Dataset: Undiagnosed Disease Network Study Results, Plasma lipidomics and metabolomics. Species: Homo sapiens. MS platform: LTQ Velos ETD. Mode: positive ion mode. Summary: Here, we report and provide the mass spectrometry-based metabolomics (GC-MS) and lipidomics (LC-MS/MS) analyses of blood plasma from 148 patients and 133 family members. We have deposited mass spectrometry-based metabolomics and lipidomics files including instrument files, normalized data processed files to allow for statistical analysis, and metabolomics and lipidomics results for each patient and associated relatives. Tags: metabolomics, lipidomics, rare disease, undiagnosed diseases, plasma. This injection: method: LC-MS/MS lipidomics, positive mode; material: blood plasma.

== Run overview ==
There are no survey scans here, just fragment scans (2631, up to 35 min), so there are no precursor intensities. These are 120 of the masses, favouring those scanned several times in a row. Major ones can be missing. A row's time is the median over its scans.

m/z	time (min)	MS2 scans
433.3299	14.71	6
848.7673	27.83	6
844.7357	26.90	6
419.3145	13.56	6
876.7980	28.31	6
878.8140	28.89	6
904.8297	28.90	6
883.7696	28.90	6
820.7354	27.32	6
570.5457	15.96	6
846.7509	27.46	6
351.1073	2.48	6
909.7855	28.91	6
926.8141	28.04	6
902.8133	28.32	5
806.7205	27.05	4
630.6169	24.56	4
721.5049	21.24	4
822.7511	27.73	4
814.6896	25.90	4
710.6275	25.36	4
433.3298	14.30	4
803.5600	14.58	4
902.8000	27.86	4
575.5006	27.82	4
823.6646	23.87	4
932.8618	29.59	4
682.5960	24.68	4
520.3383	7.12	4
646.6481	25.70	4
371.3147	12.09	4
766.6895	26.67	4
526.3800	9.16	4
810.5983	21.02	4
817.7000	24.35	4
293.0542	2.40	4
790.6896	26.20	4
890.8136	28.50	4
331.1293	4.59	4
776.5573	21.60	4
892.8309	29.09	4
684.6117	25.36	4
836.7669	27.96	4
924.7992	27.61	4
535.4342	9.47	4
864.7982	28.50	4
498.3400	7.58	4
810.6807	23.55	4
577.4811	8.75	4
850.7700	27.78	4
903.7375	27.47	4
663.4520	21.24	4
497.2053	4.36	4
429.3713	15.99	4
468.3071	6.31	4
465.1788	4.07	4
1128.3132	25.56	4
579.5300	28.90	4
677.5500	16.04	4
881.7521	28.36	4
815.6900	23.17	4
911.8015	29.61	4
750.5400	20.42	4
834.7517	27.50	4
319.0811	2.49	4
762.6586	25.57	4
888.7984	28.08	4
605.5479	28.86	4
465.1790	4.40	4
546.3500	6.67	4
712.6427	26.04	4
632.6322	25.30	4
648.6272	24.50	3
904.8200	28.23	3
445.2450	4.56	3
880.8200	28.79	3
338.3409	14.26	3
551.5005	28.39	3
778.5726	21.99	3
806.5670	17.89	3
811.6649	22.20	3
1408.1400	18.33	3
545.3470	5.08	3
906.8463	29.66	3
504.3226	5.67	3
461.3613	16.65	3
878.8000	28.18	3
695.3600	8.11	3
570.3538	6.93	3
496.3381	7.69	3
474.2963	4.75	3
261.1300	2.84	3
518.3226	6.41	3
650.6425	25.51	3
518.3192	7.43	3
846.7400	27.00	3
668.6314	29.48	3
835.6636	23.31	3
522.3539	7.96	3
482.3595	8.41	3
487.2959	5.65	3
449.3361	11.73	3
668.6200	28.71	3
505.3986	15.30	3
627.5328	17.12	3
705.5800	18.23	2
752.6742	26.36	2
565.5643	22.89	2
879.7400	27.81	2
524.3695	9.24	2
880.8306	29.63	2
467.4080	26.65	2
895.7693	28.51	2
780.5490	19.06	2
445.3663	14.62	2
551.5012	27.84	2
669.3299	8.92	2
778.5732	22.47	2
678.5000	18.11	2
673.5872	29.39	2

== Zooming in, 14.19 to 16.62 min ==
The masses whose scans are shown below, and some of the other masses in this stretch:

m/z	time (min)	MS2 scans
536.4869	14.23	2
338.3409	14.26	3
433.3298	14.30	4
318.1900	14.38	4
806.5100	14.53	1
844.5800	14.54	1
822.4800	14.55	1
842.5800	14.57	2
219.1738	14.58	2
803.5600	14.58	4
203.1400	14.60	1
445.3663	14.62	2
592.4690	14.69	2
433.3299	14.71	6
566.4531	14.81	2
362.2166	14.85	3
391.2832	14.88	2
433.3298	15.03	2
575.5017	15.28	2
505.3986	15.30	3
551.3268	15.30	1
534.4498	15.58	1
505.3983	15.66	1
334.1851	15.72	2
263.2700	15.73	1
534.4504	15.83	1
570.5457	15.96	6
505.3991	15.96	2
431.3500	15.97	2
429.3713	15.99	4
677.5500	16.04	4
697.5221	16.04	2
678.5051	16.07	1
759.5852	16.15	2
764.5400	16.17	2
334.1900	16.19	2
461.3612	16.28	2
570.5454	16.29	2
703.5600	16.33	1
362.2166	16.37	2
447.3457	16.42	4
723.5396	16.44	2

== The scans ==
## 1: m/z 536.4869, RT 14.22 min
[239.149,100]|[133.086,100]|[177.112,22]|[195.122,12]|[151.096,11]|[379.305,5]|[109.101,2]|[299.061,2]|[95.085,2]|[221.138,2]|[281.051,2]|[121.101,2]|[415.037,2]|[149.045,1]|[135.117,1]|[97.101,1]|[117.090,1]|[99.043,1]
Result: Fragments with one fitting formula: 151.096 C6H15O4+, 133.086 C6H13O3+. Possible markers: 133.086 (polyethylene glycol unit). No formula scored well. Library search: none.

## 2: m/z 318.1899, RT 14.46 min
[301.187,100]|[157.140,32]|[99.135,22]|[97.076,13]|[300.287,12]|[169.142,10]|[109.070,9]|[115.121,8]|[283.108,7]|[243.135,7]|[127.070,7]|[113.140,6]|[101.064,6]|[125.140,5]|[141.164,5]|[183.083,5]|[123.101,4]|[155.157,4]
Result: Composition C15H28NO6+; not identified further. This scan alone may not settle the call. Confidence 0.96.
Fragment ions:
  m/z 141.164 C10H21+

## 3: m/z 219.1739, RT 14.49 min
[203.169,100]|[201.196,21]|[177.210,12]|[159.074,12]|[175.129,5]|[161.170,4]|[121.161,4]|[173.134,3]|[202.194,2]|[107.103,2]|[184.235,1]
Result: Tentative composition C15H23O+. This scan alone may not settle the call. Much of the strong signal is not assigned to this ion.

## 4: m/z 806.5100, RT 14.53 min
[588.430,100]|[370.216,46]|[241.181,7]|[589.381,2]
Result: Tentative composition C46H74NNaO7P+. Another ion of the same compound would help confirm this. Confidence 0.61.
Fragment ions:
  m/z 370.216 C26H28NO+

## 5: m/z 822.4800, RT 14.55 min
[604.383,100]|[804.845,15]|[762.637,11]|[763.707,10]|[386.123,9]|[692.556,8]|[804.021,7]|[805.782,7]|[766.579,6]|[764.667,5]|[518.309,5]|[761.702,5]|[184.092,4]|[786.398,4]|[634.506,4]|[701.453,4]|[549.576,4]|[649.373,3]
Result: Tentatively Irganox 3114, CC(C)(C)c1cc(Cn2c(=O)n(Cc3cc(C(C)(C)C)c(O)c(C(C)(C)C)c3)c(=O)n(Cc3cc(C(C)(C)C)c(O)c(C(C)(C)C)c3)c2=O)cc(C(C)(C)C)c1O or a related isomer (C48H69N3O6, [M+K]+). Another ion of the same compound would help confirm this. Confidence 0.52.
Fragment ions:
  m/z 184.092 C4H14N3O5+
  m/z 604.383 C32H57KN2O6+•

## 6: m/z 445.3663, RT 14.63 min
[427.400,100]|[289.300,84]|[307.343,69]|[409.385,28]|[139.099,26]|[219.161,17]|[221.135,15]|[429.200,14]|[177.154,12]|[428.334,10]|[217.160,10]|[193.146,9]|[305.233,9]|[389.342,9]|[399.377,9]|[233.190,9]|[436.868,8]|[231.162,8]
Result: Tentative composition C29H49O3+. This scan alone may not settle the call. Much of the strong signal is not assigned to this ion.

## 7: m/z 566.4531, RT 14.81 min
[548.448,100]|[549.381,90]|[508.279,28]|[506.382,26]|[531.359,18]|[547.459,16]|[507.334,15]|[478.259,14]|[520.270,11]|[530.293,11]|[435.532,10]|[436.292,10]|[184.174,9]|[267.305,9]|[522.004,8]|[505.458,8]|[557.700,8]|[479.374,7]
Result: Composition C30H65NO6P+; not identified further. This scan alone may not settle the call.

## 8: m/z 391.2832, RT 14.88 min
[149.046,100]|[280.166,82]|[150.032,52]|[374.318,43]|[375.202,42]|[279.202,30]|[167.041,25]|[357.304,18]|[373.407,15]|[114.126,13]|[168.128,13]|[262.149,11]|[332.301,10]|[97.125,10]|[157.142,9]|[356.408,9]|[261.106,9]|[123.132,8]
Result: Tentative composition C24H39O4+. This scan alone may not settle the call. Much of the strong signal is not assigned to this ion.

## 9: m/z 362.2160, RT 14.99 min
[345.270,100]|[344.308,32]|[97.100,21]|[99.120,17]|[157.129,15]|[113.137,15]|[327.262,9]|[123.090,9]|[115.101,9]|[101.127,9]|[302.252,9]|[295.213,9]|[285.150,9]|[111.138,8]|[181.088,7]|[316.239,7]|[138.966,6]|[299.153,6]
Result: Composition C17H32NO7+; not identified further. This scan alone may not settle the call. Much of the strong signal is not assigned to this ion.

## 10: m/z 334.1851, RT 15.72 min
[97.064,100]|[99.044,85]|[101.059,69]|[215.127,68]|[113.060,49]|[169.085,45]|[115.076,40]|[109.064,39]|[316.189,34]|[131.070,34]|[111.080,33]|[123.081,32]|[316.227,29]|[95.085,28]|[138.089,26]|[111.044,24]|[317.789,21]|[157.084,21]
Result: Tentative composition C15H28NO7+. This spectrum alone may not be enough to confirm it. Confidence 0.81.
Fragment ions:
  m/z 95.085 C7H11+
  m/z 97.064 C6H9O+
  m/z 99.044 C5H7O2+
  m/z 101.059 C5H9O2+
  m/z 109.064 C7H9O+
  m/z 111.044 C6H7O2+
  m/z 111.080 C7H11O+
  m/z 113.060 C6H9O2+
  m/z 115.076 C6H11O2+
  m/z 123.081 C8H11O+
  m/z 131.070 C6H11O3+
  m/z 169.085 C9H13O3+
  m/z 215.127 C11H19O4+

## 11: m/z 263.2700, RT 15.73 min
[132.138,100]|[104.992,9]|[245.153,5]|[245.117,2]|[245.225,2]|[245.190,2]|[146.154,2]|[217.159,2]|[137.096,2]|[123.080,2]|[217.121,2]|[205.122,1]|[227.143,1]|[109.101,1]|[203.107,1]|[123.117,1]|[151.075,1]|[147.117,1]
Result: Tentative composition C14H35N2O2+. Confidence 0.74.
Fragment ions:
  m/z 132.138 C7H18NO+

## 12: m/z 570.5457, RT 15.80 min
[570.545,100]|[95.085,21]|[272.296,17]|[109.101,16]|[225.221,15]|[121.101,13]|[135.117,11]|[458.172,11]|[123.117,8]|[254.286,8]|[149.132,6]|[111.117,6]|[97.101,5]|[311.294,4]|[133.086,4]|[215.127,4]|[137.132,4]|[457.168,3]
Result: Fragments with one fitting formula: 149.132 C11H17+, 137.132 C10H17+, 135.117 C10H15+, 133.086 C6H13O3+, 123.117 C9H15+, 121.101 C9H13+, 111.117 C8H15+, 109.101 C8H13+, 97.101 C7H13+, 95.085 C7H11+. Possible markers: 133.086 (polyethylene glycol unit). No formula scored well. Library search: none.

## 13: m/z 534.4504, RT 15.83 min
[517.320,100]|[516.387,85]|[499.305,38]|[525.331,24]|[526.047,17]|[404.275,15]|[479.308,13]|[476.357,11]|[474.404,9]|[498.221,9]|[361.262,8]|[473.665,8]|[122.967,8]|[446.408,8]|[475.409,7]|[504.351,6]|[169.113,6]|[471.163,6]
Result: Tentative composition C33H60NO4+. Much of the strong signal is not assigned to this ion.

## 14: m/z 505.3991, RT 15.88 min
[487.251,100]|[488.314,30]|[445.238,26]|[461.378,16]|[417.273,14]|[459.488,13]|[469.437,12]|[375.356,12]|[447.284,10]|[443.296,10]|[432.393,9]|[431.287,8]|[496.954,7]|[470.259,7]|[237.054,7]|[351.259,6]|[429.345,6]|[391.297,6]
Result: Tentative composition C30H53N2O4+. This scan alone may not settle the call. Much of the strong signal is not assigned to this ion.

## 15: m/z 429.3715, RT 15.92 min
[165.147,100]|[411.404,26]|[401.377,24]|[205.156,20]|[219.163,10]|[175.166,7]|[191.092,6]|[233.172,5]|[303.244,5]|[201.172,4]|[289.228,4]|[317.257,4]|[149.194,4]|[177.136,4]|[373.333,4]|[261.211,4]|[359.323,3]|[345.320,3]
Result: Composition C29H49O2+; not identified further. This scan alone may not settle the call. Much of the strong signal is not assigned to this ion.

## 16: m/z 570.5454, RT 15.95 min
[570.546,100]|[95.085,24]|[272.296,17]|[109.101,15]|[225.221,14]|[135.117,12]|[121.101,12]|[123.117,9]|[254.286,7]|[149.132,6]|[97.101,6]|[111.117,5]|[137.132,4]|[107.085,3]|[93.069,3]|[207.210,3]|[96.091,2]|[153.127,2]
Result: Fragments with one fitting formula: 153.127 C10H17O+, 149.132 C11H17+, 137.132 C10H17+, 135.117 C10H15+, 123.117 C9H15+, 121.101 C9H13+, 111.117 C8H15+, 109.101 C8H13+, 107.085 C8H11+, 97.101 C7H13+, 95.085 C7H11+, 93.069 C7H9+. No formula scored well. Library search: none.

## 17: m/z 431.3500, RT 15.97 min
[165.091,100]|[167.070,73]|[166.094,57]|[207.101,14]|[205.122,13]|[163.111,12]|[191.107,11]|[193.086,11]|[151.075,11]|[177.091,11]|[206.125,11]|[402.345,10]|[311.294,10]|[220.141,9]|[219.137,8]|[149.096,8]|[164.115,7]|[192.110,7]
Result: Tentative composition C28H47O3+. This scan alone may not settle the call. Confidence 0.89.
Fragment ions:
  m/z 149.096 C10H13O+
  m/z 151.075 C9H11O2+
  m/z 163.111 C11H15O+
  m/z 165.091 C10H13O2+
  m/z 167.070 C9H11O3+
  m/z 177.091 C11H13O2+
  m/z 191.107 C12H15O2+
  m/z 193.086 C11H13O3+
  m/z 205.122 C13H17O2+
  m/z 207.101 C12H15O3+
  m/z 219.137 C14H19O2+
  m/z 311.294 C20H39O2+
Chance of each structure for C28H46O3 [M+H]+:
  CC(=CCC1=C(O)C(C)=C(C)C(=O)C1=O)CCCC(C)CCCC(C)CCCC(C)C: 21%
  CC1=C(C)C2=C(CCC(C)(CCCC(C)CCCC(C)CCCC(C)C)O2)C(=O)C1=O: 15%
  none of these: 64%

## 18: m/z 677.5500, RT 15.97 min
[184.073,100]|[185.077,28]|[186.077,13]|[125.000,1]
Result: Reads as inorganic or metal-containing ion. This scan alone may not settle the call. Confidence 0.71.

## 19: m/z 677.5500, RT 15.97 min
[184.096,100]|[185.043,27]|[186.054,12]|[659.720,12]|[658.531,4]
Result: Reads as inorganic or metal-containing ion. This scan alone may not settle the call. Confidence 0.78.

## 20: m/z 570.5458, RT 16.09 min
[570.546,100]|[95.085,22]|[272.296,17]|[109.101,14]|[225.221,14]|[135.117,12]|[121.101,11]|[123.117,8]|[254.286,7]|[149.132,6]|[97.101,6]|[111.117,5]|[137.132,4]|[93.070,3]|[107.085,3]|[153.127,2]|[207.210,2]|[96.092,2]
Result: Fragments with one fitting formula: 153.127 C10H17O+, 149.132 C11H17+, 137.132 C10H17+, 135.117 C10H15+, 123.117 C9H15+, 121.101 C9H13+, 111.117 C8H15+, 109.101 C8H13+, 107.085 C8H11+, 97.101 C7H13+, 95.085 C7H11+, 93.070 C7H9+. No formula scored well. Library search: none.

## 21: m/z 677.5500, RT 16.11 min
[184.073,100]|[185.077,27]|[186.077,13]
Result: Reads as inorganic or metal-containing ion. This scan alone may not settle the call. Confidence 0.78.

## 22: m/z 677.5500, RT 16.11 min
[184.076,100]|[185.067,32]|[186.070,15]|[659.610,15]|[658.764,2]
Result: Reads as inorganic or metal-containing ion. This scan alone may not settle the call. Confidence 0.78.

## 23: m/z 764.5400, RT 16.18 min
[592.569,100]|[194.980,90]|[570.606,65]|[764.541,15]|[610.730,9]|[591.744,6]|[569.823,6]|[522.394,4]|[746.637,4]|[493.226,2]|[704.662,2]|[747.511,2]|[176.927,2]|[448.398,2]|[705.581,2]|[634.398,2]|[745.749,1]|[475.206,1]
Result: Tentative composition C40H79NO10P+. This scan alone may not settle the call. Much of the strong signal is not assigned to this ion.

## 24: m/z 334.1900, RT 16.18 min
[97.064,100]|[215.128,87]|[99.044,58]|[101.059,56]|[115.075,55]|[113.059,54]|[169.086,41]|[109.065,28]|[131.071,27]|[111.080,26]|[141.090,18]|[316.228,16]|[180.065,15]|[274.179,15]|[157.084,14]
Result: Fragments with one fitting formula: 169.086 C9H13O3+, 115.075 C6H11O2+, 113.059 C6H9O2+, 111.080 C7H11O+, 109.065 C7H9O+, 101.059 C5H9O2+, 99.044 C5H7O2+. No formula scored well. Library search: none.

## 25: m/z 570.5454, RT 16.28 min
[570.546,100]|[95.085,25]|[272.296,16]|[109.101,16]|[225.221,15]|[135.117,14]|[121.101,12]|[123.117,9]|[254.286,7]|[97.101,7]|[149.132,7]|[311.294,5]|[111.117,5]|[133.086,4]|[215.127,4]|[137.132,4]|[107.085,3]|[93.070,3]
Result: Fragments with one fitting formula: 149.132 C11H17+, 137.132 C10H17+, 135.117 C10H15+, 133.086 C6H13O3+, 123.117 C9H15+, 121.101 C9H13+, 111.117 C8H15+, 109.101 C8H13+, 107.085 C8H11+, 97.101 C7H13+, 95.085 C7H11+, 93.070 C7H9+. Possible markers: 133.086 (polyethylene glycol unit). No formula scored well. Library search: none.

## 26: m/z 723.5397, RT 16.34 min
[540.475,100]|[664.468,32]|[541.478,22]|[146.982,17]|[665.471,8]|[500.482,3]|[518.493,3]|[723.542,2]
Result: A weak lead: SM 34:2;O2, C39H77N2O6P, [M+Na]+. Confidence 0.53.
Fragment ions:
  m/z 146.982 C2H5NaO4P+
  m/z 664.468 C36H68NNaO6P+
  m/z 723.542 precursor

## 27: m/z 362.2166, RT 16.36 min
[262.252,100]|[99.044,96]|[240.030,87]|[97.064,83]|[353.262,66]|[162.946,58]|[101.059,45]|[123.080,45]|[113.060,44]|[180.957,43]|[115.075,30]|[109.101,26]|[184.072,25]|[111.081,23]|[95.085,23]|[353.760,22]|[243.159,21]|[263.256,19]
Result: Likely formula C17H28O7 ([M+NH4]+, ion C17H32NO7+). This scan alone may not settle the call. Confidence 0.75.
Fragment ions:
  m/z 95.085 C7H11+
  m/z 97.064 C6H9O+
  m/z 99.044 C5H7O2+
  m/z 101.059 C5H9O2+
  m/z 109.101 C8H13+
  m/z 111.081 C7H11O+
  m/z 113.060 C6H9O2+
  m/z 115.075 C6H11O2+
  m/z 123.080 C8H11O+
  m/z 243.159 C13H23O4+

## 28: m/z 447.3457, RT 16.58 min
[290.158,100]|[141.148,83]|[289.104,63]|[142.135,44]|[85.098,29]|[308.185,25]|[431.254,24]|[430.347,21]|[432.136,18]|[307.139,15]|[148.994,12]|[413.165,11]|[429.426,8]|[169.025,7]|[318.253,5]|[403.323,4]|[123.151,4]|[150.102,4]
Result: Tentative composition C28H47O4+. Much of the strong signal is not assigned to this ion.

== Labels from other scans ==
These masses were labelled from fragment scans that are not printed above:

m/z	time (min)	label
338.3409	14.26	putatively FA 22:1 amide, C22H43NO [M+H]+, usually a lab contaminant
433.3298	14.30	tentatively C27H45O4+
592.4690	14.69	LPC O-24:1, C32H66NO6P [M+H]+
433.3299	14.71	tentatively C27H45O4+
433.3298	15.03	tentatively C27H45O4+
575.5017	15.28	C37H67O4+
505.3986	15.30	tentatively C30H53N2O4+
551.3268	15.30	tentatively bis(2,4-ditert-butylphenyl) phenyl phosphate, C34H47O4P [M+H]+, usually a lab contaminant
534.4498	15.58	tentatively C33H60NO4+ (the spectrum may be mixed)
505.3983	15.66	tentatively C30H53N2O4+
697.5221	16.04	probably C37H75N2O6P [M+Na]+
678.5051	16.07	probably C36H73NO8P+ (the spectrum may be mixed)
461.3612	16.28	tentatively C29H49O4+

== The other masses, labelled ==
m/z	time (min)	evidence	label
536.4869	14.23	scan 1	unassigned
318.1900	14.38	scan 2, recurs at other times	probably C15H28NO6+ (perhaps background, or a peak's tail)
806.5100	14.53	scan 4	tentatively C46H74NNaO7P+
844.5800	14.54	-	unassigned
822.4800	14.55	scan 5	tentatively Irganox 3114 or an isomer, C48H69N3O6 [M+K]+, usually a lab contaminant
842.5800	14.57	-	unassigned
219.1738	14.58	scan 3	tentatively C15H23O+ (the spectrum may be mixed)
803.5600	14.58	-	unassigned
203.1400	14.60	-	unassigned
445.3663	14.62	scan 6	tentatively C29H49O3+ (the spectrum may be mixed)
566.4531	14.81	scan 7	probably C30H65NO6P+
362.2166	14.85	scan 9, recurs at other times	probably C17H32NO7+ (the spectrum may be mixed) (perhaps background, or a peak's tail)
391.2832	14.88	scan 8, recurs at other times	tentatively C24H39O4+ (the spectrum may be mixed) (perhaps background, or a peak's tail)
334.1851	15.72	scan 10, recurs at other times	tentatively C15H28NO7+ (perhaps background, or a peak's tail)
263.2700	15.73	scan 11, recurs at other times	tentatively C14H35N2O2+ (perhaps background, or a peak's tail)
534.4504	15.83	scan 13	tentatively C33H60NO4+ (the spectrum may be mixed)
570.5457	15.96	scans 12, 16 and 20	unassigned
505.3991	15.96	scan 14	tentatively C30H53N2O4+ (the spectrum may be mixed)
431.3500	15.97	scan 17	tentatively C28H47O3+
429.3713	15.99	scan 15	probably C29H49O2+ (the spectrum may be mixed)
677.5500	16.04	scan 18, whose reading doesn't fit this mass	unassigned
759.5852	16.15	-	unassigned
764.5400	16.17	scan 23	tentatively C40H79NO10P+ (the spectrum may be mixed)
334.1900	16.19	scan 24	unassigned
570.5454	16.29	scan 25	unassigned
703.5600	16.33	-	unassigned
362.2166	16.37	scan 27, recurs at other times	probably C17H28O7 [M+NH4]+ (perhaps background, or a peak's tail)
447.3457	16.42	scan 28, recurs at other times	tentatively C28H47O4+ (the spectrum may be mixed) (perhaps background, or a peak's tail)
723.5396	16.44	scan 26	tentatively SM 34:2;O2, C39H77N2O6P [M+Na]+